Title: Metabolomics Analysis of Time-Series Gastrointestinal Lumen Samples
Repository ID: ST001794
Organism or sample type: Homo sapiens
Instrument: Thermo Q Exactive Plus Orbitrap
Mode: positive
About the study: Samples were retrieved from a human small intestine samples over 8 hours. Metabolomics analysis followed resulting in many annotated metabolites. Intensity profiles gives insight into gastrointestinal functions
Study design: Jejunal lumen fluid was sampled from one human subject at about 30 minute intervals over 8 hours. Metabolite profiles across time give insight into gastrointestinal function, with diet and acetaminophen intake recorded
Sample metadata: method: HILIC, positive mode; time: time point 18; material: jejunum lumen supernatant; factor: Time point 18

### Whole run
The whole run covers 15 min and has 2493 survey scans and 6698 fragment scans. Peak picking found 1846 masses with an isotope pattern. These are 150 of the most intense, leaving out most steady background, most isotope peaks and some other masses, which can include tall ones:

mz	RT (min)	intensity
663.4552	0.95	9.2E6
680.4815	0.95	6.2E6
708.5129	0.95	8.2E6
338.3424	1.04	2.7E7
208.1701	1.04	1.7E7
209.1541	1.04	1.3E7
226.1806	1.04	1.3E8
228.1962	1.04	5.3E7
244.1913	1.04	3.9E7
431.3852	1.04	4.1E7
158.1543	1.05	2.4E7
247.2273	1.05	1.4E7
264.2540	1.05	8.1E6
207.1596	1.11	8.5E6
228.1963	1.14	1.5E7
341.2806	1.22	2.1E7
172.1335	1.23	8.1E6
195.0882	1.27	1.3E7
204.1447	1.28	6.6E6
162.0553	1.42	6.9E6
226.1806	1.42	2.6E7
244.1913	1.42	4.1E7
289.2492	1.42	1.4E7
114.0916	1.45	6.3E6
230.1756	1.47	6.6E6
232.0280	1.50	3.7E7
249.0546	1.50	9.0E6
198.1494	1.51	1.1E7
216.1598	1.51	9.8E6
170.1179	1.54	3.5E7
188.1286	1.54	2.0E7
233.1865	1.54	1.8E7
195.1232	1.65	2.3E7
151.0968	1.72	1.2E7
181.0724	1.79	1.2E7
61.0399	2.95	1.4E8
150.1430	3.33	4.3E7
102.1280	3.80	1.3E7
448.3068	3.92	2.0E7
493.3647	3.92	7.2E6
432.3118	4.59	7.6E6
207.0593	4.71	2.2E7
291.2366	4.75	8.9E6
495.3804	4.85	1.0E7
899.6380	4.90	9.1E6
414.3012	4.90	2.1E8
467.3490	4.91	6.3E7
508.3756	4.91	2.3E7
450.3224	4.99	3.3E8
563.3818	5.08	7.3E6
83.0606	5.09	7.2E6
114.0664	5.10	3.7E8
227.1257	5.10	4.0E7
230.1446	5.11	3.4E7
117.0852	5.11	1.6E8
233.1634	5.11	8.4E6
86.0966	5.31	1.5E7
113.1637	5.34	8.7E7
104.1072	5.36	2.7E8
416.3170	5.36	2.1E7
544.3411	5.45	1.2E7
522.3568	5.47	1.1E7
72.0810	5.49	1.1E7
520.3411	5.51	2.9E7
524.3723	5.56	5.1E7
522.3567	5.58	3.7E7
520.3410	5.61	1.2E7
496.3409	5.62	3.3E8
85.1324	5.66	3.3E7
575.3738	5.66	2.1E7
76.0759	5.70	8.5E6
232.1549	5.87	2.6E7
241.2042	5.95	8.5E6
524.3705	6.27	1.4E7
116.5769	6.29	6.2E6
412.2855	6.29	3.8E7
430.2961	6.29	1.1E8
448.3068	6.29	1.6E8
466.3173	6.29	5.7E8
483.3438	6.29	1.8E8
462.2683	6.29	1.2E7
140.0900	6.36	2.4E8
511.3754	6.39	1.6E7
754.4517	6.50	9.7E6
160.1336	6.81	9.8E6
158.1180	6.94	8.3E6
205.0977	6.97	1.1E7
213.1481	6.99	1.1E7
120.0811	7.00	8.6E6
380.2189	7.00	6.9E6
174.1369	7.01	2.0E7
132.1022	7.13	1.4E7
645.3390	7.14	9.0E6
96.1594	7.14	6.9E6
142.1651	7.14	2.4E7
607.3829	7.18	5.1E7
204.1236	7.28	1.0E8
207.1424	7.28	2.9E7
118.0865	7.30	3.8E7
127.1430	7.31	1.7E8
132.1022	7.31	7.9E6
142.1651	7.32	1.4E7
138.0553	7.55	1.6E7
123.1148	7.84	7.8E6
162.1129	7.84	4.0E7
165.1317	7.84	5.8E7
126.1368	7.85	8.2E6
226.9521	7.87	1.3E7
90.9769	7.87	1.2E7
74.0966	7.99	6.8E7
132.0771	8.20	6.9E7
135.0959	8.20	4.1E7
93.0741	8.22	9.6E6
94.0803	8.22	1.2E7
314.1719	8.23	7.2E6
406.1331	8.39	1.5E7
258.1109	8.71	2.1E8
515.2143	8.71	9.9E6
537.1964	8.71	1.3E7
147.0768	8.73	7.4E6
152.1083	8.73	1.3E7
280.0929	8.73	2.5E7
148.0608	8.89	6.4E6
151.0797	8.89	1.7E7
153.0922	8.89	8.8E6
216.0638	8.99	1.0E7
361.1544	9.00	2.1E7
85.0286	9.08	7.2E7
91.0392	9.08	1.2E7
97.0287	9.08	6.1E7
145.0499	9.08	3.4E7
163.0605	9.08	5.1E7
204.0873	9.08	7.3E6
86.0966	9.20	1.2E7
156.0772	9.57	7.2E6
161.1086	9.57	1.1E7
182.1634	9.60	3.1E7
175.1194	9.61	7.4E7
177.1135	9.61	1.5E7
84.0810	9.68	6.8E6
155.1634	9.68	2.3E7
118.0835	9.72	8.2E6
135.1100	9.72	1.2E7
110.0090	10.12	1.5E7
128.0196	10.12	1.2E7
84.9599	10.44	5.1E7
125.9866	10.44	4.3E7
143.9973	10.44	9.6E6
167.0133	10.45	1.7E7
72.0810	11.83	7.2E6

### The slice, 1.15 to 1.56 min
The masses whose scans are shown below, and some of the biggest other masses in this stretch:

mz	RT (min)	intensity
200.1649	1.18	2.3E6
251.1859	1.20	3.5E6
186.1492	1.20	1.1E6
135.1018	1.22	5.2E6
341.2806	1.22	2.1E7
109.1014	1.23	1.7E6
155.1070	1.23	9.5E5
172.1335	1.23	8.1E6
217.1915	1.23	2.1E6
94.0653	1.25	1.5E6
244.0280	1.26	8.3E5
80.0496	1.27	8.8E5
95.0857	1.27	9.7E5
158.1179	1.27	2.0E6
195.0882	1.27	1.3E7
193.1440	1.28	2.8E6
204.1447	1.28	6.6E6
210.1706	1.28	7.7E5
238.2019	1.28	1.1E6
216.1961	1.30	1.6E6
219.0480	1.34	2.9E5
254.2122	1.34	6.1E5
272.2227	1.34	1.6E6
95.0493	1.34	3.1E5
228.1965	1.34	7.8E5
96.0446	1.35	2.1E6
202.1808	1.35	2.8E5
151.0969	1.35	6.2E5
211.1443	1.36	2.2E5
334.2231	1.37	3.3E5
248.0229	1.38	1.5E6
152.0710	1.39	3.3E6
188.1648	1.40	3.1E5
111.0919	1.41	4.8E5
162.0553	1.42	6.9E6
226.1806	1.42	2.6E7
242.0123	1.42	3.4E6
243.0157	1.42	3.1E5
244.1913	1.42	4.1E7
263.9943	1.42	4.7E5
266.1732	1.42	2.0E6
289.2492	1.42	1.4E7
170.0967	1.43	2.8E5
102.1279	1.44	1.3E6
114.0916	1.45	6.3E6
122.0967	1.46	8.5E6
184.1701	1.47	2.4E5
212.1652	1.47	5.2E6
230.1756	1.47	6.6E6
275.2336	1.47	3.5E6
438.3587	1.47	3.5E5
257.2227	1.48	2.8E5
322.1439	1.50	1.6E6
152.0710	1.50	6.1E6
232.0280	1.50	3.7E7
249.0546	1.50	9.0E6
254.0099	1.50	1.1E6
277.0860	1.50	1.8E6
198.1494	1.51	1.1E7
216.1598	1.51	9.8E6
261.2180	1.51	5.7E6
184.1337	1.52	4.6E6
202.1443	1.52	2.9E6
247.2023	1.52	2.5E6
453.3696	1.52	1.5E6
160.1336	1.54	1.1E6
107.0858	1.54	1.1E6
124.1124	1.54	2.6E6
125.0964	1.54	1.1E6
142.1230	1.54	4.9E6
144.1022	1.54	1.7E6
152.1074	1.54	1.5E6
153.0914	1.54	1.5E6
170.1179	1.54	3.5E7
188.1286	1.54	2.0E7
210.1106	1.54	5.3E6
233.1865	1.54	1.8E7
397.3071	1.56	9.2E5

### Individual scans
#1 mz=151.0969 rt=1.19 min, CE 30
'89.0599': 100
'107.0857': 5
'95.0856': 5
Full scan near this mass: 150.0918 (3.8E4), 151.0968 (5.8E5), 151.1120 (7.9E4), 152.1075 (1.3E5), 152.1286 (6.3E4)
Likely Triethylene glycol, OCCOCCOCCO (C6H14O4, [M+H]+).
Peak formulas, by exact mass: 89.0599 C4H9O2+ (piece *CCOCCO)
Structure candidates for C6H14O4 [M+H]+, most likely first: Triethylene glycol, OCCOCCOCCO, p=0.77; other, p=0.23

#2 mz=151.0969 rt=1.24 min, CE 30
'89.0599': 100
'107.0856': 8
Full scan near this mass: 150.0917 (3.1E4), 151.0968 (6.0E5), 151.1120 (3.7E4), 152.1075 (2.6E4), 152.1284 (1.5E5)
Likely Triethylene glycol, OCCOCCOCCO (C6H14O4, [M+H]+). Likely class: Organooxygen compounds.
Peak formulas, by exact mass: 89.0599 C4H9O2+ (piece *CCOCCO)
Structure candidates for C6H14O4 [M+H]+, most likely first: Triethylene glycol, OCCOCCOCCO, p=0.76; other, p=0.24

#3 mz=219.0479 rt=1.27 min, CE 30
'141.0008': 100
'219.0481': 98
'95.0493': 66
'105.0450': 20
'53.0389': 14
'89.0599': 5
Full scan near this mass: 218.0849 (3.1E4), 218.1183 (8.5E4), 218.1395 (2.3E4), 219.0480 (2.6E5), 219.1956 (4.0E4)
C12H11O2S+; most likely C12H10O2S as [M+H]+. No structure assigned. Likely class: Benzene and substituted derivatives.
Peak formulas, by exact mass: 219.0481 C12H11O2S+ (precursor); 141.0008 C6H5O2S+; 95.0493 C6H7O+; 53.0389 C4H5+
Structure candidates for C12H10O2S [M+H]+, most likely first: Diphenylsulfone, O=S(=O)(c1ccccc1)c1ccccc1, p=0.45; other, p=0.55

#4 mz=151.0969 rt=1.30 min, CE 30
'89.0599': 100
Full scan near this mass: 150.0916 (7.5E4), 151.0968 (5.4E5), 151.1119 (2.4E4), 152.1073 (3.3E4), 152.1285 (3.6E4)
C6H15O4+; most likely C6H14O4 as [M+H]+. No structure assigned.
Peak formulas, by exact mass: 89.0599 C4H9O2+
Structure candidates for C6H14O4 [M+H]+, most likely first: Triethylene glycol, OCCOCCOCCO, p=0.39; other, p=0.61

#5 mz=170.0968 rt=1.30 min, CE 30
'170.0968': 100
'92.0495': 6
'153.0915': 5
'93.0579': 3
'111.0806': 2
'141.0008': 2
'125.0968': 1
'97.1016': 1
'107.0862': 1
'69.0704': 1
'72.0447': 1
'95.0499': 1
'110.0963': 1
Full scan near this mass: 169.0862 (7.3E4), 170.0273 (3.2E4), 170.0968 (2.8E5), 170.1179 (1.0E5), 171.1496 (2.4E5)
Ion formula C12H12N+; adduct and structure open.

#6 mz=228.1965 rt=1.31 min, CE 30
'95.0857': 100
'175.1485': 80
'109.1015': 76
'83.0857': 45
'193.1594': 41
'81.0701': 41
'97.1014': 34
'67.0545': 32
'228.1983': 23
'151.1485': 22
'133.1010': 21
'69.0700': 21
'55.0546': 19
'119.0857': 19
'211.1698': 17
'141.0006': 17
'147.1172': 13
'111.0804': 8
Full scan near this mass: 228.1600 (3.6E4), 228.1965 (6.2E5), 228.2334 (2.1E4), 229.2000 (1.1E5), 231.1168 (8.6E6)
Ion formula C13H26NO2+; adduct and structure open. Likely class: Fatty Acyls.
Peak formulas, by exact mass: 228.1983 C13H26NO2+ (precursor); 211.1698 C13H23O2+; 193.1594 C13H21O+; 175.1485 C13H19+; 151.1485 C11H19+; 147.1172 C11H15+; 133.1010 C10H13+; 119.0857 C9H11+; 111.0804 C7H11O+; 109.1015 C8H13+; 97.1014 C7H13+; 95.0857 C7H11+; 83.0857 C6H11+; 81.0701 C6H9+; 69.0700 C5H9+; 67.0545 C5H7+; 55.0546 C4H7+

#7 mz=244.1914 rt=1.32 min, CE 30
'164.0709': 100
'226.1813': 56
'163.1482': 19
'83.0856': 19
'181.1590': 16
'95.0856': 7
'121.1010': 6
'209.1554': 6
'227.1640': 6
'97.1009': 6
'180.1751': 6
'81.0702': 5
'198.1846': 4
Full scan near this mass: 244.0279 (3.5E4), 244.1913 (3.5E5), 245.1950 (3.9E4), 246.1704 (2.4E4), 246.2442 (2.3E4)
C13H26NO3+; most likely C13H25NO3 as [M+H]+. No structure assigned.
Peak formulas, by exact mass: 227.1640 C13H23O3+; 226.1813 C13H24NO2+; 181.1590 C12H21O+; 180.1751 C12H22N+; 163.1482 C12H19+; 121.1010 C9H13+; 97.1009 C7H13+; 95.0856 C7H11+; 83.0856 C6H11+; 81.0702 C6H9+

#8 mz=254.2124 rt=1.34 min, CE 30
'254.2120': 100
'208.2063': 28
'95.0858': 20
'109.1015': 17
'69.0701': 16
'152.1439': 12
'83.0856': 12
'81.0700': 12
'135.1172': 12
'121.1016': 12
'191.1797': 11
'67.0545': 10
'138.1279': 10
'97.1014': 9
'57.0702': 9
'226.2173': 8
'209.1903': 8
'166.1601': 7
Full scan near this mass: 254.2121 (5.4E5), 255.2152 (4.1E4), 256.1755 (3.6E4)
Ion formula C15H28NO2+; adduct and structure open.
Peak formulas, by exact mass: 254.2120 C15H28NO2+ (precursor); 226.2173 C14H28NO+; 209.1903 C14H25O+; 208.2063 C14H26N+; 191.1797 C14H23+; 166.1601 C11H20N+; 152.1439 C10H18N+; 138.1279 C9H16N+; 135.1172 C10H15+; 121.1016 C9H13+; 109.1015 C8H13+; 97.1014 C7H13+; 95.0858 C7H11+; 83.0856 C6H11+; 81.0700 C6H9+; 69.0701 C5H9+; 67.0545 C5H7+; 57.0702 C4H9+

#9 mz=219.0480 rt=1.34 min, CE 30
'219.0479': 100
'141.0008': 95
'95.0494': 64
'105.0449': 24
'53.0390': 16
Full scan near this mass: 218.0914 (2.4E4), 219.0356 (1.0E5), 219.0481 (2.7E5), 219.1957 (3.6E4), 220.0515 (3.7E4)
C12H11O2S+; most likely C12H10O2S as [M+H]+. No structure assigned. Likely class: Benzene and substituted derivatives.
Peak formulas, by exact mass: 219.0479 C12H11O2S+ (precursor); 141.0008 C6H5O2S+; 95.0494 C6H7O+; 53.0390 C4H5+
Structure candidates for C12H10O2S [M+H]+, most likely first: Diphenylsulfone, O=S(=O)(c1ccccc1)c1ccccc1, p=0.45; other, p=0.55

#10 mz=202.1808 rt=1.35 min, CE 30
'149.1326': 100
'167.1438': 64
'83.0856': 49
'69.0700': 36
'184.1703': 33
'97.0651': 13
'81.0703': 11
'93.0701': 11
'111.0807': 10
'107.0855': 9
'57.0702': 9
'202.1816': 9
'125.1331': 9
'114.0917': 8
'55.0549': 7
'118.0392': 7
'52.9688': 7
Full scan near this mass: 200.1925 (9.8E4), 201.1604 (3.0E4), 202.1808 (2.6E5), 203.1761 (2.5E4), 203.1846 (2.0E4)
Ion formula C11H24NO2+; adduct and structure open.
Peak formulas, by exact mass: 202.1816 C11H24NO2+ (precursor); 184.1703 C11H22NO+; 167.1438 C11H19O+; 149.1326 C11H17+; 125.1331 C9H17+; 114.0917 C6H12NO+; 111.0807 C7H11O+; 107.0855 C8H11+; 97.0651 C6H9O+; 93.0701 C7H9+; 83.0856 C6H11+; 81.0703 C6H9+; 69.0700 C5H9+; 57.0702 C4H9+; 55.0549 C4H7+

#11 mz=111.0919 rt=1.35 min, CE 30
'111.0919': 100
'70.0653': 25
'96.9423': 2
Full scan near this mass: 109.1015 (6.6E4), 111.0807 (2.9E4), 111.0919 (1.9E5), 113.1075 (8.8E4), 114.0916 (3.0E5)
Ion formula C6H11N2+; adduct and structure open. A better scan would help confirm this.
Peak formulas, by exact mass: 111.0919 C6H11N2+ (precursor); 70.0653 C4H8N+

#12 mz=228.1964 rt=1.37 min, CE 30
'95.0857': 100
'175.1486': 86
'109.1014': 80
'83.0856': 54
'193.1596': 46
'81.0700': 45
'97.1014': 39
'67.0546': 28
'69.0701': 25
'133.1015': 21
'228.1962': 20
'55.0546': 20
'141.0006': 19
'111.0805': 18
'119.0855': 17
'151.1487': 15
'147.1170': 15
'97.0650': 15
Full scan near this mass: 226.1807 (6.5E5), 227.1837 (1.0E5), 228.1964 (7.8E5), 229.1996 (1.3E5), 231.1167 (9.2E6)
Ion formula C13H26NO2+; adduct and structure open.
Peak formulas, by exact mass: 228.1962 C13H26NO2+ (precursor); 193.1596 C13H21O+; 175.1486 C13H19+; 151.1487 C11H19+; 147.1170 C11H15+; 133.1015 C10H13+; 119.0855 C9H11+; 111.0805 C7H11O+; 109.1014 C8H13+; 97.1014 C7H13+; 97.0650 C6H9O+; 95.0857 C7H11+; 83.0856 C6H11+; 81.0700 C6H9+; 69.0701 C5H9+; 67.0546 C5H7+; 55.0546 C4H7+

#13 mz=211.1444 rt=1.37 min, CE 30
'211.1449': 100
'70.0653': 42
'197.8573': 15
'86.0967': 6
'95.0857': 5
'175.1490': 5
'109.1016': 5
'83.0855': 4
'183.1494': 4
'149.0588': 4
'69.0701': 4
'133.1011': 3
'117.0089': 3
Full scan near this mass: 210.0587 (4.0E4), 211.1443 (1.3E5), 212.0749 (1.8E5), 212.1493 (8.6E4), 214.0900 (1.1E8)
Fragments with one fitting formula: 133.1011 C10H13+, 109.1016 C8H13+, 95.0857 C7H11+, 86.0967 C5H12N+, 83.0855 C6H11+, 70.0653 C4H8N+, 69.0701 C5H9+.

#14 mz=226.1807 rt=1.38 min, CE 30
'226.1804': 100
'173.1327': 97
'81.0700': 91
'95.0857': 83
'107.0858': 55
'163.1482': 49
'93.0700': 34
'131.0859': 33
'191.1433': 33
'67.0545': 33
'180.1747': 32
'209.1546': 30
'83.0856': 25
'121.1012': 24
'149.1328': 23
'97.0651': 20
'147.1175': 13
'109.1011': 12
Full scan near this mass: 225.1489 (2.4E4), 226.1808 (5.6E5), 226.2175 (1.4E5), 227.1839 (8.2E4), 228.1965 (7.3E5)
Elutes with scan 7, and together they fit one molecule, C13H25NO3, as [M+H]+ there and [M+H-H2O]+ here. That would make the ion C13H24NO2+.
Peak formulas, by exact mass: 226.1804 C13H24NO2+ (precursor); 209.1546 C13H21O2+; 191.1433 C13H19O+; 180.1747 C12H22N+; 173.1327 C13H17+; 163.1482 C12H19+; 149.1328 C11H17+; 147.1175 C11H15+; 131.0859 C10H11+; 121.1012 C9H13+; 109.1011 C8H13+; 107.0858 C8H11+; 97.0651 C6H9O+; 95.0857 C7H11+; 93.0700 C7H9+; 83.0856 C6H11+; 81.0700 C6H9+; 67.0545 C5H7+

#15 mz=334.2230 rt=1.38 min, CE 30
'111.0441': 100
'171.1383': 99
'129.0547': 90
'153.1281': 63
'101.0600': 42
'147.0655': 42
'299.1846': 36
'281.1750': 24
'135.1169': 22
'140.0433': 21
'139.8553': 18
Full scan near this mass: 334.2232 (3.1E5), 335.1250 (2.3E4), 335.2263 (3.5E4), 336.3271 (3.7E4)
C16H32NO6+; most likely C16H28O6 as [M+NH4]+. No structure assigned.
Peak formulas, by exact mass: 281.1750 C16H25O4+; 171.1383 C10H19O2+; 153.1281 C10H17O+; 147.0655 C6H11O4+; 135.1169 C10H15+; 129.0547 C6H9O3+; 111.0441 C6H7O2+; 101.0600 C5H9O2+
Structure candidates for C16H28O6 [M+NH4]+, most likely first: O=C(O)CCCCCCCCCOC(=O)CCCCC(=O)O (in silico), p=0.17; other, p=0.83

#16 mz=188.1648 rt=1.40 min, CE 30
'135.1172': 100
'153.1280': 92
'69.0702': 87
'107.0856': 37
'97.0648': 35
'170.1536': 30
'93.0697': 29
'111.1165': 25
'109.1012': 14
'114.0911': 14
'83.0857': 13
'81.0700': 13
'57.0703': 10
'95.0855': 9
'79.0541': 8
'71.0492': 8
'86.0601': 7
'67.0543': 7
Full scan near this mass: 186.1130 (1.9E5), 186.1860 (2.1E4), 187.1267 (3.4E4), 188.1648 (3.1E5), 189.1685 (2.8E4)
C10H22NO2+; most likely C10H21NO2 as [M+H]+. No structure assigned.
Peak formulas, by exact mass: 170.1536 C10H20NO+; 153.1280 C10H17O+; 135.1172 C10H15+; 114.0911 C6H12NO+; 111.1165 C8H15+; 109.1012 C8H13+; 107.0856 C8H11+; 97.0648 C6H9O+; 95.0855 C7H11+; 93.0697 C7H9+; 86.0601 C4H8NO+; 83.0857 C6H11+; 81.0700 C6H9+; 79.0541 C6H7+; 71.0492 C4H7O+; 69.0702 C5H9+; 67.0543 C5H7+; 57.0703 C4H9+

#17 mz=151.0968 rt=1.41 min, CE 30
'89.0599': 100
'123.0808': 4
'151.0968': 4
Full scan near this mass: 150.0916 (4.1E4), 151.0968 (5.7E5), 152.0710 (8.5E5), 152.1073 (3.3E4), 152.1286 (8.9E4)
Likely Triethylene glycol, OCCOCCOCCO (C6H14O4, [M+H]+). Likely class: Organooxygen compounds.
Peak formulas, by exact mass: 151.0968 C6H15O4+ (precursor); 89.0599 C4H9O2+ (piece *CCOCCO)
Structure candidates for C6H14O4 [M+H]+, most likely first: Triethylene glycol, OCCOCCOCCO, p=0.81; other, p=0.19

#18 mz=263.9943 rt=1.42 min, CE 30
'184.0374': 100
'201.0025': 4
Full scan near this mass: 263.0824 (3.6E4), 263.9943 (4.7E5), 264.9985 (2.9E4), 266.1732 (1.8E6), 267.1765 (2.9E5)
C9H7NNaO5S+; most likely C9H7NO5S as [M+Na]+. No structure assigned. This ion alone may not settle the call.
Peak formulas, by exact mass: 184.0374 C9H7NNaO2+

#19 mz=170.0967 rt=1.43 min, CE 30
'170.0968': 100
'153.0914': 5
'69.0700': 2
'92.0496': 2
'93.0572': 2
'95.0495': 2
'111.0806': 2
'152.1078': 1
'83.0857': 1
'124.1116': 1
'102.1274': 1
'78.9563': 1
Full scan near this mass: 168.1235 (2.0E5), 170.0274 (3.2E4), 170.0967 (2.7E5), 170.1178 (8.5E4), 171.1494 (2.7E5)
Ion formula C12H12N+; adduct and structure open. Possibly formed in the source.

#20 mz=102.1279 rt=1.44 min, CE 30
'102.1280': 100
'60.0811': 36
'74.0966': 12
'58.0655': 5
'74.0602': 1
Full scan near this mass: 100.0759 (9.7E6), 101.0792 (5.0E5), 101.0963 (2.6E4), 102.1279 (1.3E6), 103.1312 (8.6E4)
Ion formula C6H16N+; adduct and structure open. Likely class: Organonitrogen compounds.
Peak formulas, by exact mass: 102.1280 C6H16N+ (precursor); 74.0966 C4H12N+; 60.0811 C3H10N+; 58.0655 C3H8N+

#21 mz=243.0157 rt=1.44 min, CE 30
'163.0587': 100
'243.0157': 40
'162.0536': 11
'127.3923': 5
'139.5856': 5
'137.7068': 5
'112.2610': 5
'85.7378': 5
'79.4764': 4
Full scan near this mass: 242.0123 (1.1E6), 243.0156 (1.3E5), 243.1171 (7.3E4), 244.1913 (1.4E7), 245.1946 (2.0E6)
Ion formula C9H8NO5S+; adduct and structure open. The selected precursor is its M+1 isotope peak.

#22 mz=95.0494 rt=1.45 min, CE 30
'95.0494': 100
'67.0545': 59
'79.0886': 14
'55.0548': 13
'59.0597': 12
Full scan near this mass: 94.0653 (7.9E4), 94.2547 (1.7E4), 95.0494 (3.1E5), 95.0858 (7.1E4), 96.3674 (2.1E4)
Ion formula C6H7O+; adduct and structure open.
Peak formulas, by exact mass: 95.0494 C6H7O+ (precursor); 67.0545 C5H7+

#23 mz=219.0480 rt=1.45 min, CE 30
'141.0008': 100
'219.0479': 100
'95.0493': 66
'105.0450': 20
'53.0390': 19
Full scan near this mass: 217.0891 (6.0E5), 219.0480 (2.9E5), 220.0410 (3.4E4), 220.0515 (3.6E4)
C12H11O2S+; most likely C12H10O2S as [M+H]+. No structure assigned. Likely class: Benzene and substituted derivatives.
Peak formulas, by exact mass: 219.0479 C12H11O2S+ (precursor); 141.0008 C6H5O2S+; 95.0493 C6H7O+; 53.0390 C4H5+
Structure candidates for C12H10O2S [M+H]+, most likely first: Diphenylsulfone, O=S(=O)(c1ccccc1)c1ccccc1, p=0.45; other, p=0.55

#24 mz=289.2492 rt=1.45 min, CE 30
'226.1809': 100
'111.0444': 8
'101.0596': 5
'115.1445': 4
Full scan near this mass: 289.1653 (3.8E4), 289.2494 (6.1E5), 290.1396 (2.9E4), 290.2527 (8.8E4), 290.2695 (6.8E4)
Best ion formula, uncertain: C15H33N2O3+.
Peak formulas, by exact mass: 226.1809 C13H24NO2+; 111.0444 C6H7O2+; 101.0596 C5H9O2+

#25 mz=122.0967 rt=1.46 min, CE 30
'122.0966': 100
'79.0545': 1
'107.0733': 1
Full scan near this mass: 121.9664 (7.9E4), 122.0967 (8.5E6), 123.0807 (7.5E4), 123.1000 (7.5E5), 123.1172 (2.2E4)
C8H12N+; most likely C8H11N as [M+H]+. No structure assigned. A better scan would help confirm this.
Peak formulas, by exact mass: 122.0966 C8H12N+ (precursor); 107.0733 C7H9N+•; 79.0545 C6H7+
Structure candidates for C8H11N [M+H]+, most likely first: 2,4,6-Trimethylpyridine, Cc1cc(C)nc(C)c1, p=0.37; 2,6-Xylidine, Cc1cccc(C)c1N, p=0.06; other, p=0.57

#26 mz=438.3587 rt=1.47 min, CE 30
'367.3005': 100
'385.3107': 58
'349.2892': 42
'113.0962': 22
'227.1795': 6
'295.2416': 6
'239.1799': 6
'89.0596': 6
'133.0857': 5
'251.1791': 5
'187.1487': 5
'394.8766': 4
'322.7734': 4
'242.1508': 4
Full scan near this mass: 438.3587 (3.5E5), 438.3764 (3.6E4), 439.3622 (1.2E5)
Ion formula C26H48NO4+; adduct and structure open. Likely class: Steroids and steroid derivatives.
Peak formulas, by exact mass: 385.3107 C26H41O2+; 367.3005 C26H39O+; 349.2892 C26H37+; 239.1799 C18H23+; 227.1795 C17H23+; 187.1487 C14H19+; 113.0962 C7H13O+

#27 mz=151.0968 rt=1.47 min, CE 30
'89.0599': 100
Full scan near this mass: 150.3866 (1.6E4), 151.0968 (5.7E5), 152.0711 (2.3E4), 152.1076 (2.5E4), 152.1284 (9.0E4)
C6H15O4+; most likely C6H14O4 as [M+H]+. No structure assigned.
Peak formulas, by exact mass: 89.0599 C4H9O2+
Structure candidates for C6H14O4 [M+H]+, most likely first: Triethylene glycol, OCCOCCOCCO, p=0.39; other, p=0.61

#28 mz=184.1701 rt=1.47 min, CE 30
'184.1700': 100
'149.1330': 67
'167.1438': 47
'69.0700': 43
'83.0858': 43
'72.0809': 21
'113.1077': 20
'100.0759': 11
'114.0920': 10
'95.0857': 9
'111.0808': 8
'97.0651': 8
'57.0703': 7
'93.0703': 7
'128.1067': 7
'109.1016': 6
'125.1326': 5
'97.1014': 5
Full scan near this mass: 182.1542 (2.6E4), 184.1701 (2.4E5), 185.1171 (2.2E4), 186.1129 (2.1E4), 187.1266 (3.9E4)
Ion formula C11H22NO+; adduct and structure open.
Peak formulas, by exact mass: 184.1700 C11H22NO+ (precursor); 167.1438 C11H19O+; 149.1330 C11H17+; 128.1067 C7H14NO+; 125.1326 C9H17+; 114.0920 C6H12NO+; 111.0808 C7H11O+; 109.1016 C8H13+; 100.0759 C5H10NO+; 97.1014 C7H13+; 97.0651 C6H9O+; 95.0857 C7H11+; 93.0703 C7H9+; 83.0858 C6H11+; 72.0809 C4H10N+; 69.0700 C5H9+; 57.0703 C4H9+

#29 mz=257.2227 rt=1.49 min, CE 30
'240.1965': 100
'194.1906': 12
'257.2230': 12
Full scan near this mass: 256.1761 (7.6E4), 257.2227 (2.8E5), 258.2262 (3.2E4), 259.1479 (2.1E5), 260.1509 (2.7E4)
Ion formula C14H29N2O2+; adduct and structure open. Likely class: Fatty Acyls.
Peak formulas, by exact mass: 257.2230 C14H29N2O2+ (precursor); 240.1965 C14H26NO2+; 194.1906 C13H24N+
Structure candidates for C14H28N2O2 [M+H]+, most likely first: tetradecanediamide, NC(=O)CCCCCCCCCCCCC(N)=O, p=0.24; other, p=0.76

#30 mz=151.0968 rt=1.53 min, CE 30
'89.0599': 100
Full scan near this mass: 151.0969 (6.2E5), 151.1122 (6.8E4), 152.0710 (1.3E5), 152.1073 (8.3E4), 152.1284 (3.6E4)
Likely Triethylene glycol, OCCOCCOCCO (C6H14O4, [M+H]+). Likely class: Organooxygen compounds.
Peak formulas, by exact mass: 89.0599 C4H9O2+ (piece *CCOCCO)
Structure candidates for C6H14O4 [M+H]+, most likely first: Triethylene glycol, OCCOCCOCCO, p=0.77; other, p=0.23

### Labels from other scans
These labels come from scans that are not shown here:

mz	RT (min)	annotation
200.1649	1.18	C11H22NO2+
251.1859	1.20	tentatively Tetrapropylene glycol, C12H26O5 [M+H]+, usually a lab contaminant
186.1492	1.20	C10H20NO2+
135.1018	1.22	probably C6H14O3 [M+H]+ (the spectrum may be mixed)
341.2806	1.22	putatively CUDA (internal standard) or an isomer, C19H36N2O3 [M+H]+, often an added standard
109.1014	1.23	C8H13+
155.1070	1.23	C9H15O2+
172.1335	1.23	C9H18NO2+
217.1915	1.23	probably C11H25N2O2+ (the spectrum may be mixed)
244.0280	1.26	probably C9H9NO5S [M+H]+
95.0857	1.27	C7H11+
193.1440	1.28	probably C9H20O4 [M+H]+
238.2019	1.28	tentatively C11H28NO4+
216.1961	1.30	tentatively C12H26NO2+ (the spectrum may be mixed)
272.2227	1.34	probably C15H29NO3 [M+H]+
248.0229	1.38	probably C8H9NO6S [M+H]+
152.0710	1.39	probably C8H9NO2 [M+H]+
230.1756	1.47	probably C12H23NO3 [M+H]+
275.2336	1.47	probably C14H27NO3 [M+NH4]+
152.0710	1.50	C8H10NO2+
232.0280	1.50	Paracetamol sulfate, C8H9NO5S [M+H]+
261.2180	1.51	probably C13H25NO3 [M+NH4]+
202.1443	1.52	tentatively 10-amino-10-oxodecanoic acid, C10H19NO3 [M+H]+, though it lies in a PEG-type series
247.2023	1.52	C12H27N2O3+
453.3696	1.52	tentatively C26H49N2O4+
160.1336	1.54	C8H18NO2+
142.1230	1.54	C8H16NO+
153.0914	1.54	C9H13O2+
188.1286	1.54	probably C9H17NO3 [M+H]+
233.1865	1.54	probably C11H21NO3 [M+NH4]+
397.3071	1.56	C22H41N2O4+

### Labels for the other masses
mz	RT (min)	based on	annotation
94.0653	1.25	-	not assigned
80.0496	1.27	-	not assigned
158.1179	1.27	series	likely an ethoxylated polymer, one of a series with steps of C2H4O
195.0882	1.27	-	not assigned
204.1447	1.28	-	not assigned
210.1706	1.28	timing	probably [M+NH4]+ of the molecule that gives 193.1440 (C9H20O4)
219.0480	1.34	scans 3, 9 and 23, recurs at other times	probably C12H10O2S [M+H]+ (perhaps background, or a peak's tail)
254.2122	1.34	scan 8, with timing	probably [M+H-H2O]+ of the molecule that gives 272.2227 (C15H29NO3)
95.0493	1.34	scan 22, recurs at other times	C6H7O+ (perhaps background, or a peak's tail)
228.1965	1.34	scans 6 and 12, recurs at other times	C13H26NO2+ (perhaps background, or a peak's tail)
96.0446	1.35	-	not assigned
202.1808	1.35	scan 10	C11H24NO2+
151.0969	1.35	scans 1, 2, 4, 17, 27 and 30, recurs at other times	likely Triethylene glycol, C6H14O4 [M+H]+, usually a lab contaminant (perhaps background, or a peak's tail)
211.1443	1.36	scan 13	not assigned
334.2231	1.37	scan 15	probably C16H28O6 [M+NH4]+
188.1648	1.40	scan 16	probably C10H21NO2 [M+H]+
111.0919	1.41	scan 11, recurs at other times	probably C6H11N2+ (perhaps background, or a peak's tail)
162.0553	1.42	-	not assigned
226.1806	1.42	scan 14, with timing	probably [M+H-H2O]+ of the molecule that gives 244.1913 (C13H25NO3)
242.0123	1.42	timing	probably [M+H]+ of the molecule that gives 263.9943 (C9H7NO5S)
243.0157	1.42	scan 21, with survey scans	probably an isotope peak of 242.0123
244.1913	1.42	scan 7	probably C13H25NO3 [M+H]+
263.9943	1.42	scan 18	probably C9H7NO5S [M+Na]+
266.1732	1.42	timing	probably [M+Na]+ of the molecule that gives 244.1913 (C13H25NO3)
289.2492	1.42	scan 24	tentatively C15H33N2O3+
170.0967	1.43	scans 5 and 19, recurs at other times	probably C12H12N+ (perhaps background, or a peak's tail)
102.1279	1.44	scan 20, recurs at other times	C6H16N+ (perhaps background, or a peak's tail)
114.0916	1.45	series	likely an ethoxylated polymer, one of a series with steps of C2H4O
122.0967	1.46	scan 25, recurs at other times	probably C8H11N [M+H]+ (perhaps background, or a peak's tail)
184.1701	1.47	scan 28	C11H22NO+
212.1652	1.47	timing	probably [M+H-H2O]+ of the molecule that gives 230.1756 (C12H23NO3)
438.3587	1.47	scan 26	C26H48NO4+
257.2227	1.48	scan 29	C14H29N2O2+
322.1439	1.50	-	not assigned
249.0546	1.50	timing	probably [M+NH4]+ of the molecule that gives 232.0280 (Paracetamol sulfate)
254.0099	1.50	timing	probably [M+Na]+ of the molecule that gives 232.0280 (Paracetamol sulfate)
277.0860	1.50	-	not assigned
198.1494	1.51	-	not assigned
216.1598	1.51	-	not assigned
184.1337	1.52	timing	probably [M+H-H2O]+ of the molecule that gives 202.1443 (tentatively 10-amino-10-oxodecanoic acid), though it lies in a PEG-type series
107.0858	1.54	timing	probably [M+H-2H2O]+ of the molecule that gives 160.1336 (C8H14O2)
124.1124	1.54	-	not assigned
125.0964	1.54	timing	probably [M+H-H2O]+ of the molecule that gives 160.1336 (C8H14O2)
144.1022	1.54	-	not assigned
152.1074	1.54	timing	probably [M+H-2H2O]+ of the molecule that gives 188.1286 (C9H17NO3)
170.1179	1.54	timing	probably [M+H-H2O]+ of the molecule that gives 188.1286 (C9H17NO3)
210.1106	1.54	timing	probably [M+Na]+ of the molecule that gives 188.1286 (C9H17NO3)

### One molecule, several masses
- At 1.28 min, 2 masses probably come from one molecule, C9H20O4: 193.1440 [M+H]+ and 210.1706 [M+NH4]+.
- At 1.34 min, 2 masses probably come from one molecule, C15H29NO3: 272.2227 [M+H]+ and 254.2122 [M+H-H2O]+.
- At 1.42 min, 3 masses probably come from one molecule, C13H25NO3: 244.1913 [M+H]+, 266.1732 [M+Na]+ and 226.1806 [M+H-H2O]+.
- At 1.42 min, 2 masses probably come from one molecule, C9H7NO5S: 263.9943 [M+Na]+ and 242.0123 [M+H]+.
- At 1.47 min, 2 masses probably come from one molecule, C12H23NO3: 230.1756 [M+H]+ and 212.1652 [M+H-H2O]+.
- At 1.50 min, 3 masses probably come from one molecule, Paracetamol sulfate (C8H9NO5S): 232.0280 [M+H]+, 254.0099 [M+Na]+ and 249.0546 [M+NH4]+.
- At 1.52 min, 2 masses probably come from one molecule, tentatively 10-amino-10-oxodecanoic acid (C10H19NO3), though it lies in a PEG-type series: 202.1443 [M+H]+ and 184.1337 [M+H-H2O]+.
- At 1.54 min, 3 masses probably come from one molecule, C8H14O2: 160.1336 [M+NH4]+, 125.0964 [M+H-H2O]+ and 107.0858 [M+H-2H2O]+.
- At 1.54 min, 4 masses probably come from one molecule, C9H17NO3: 188.1286 [M+H]+, 210.1106 [M+Na]+, 170.1179 [M+H-H2O]+ and 152.1074 [M+H-2H2O]+.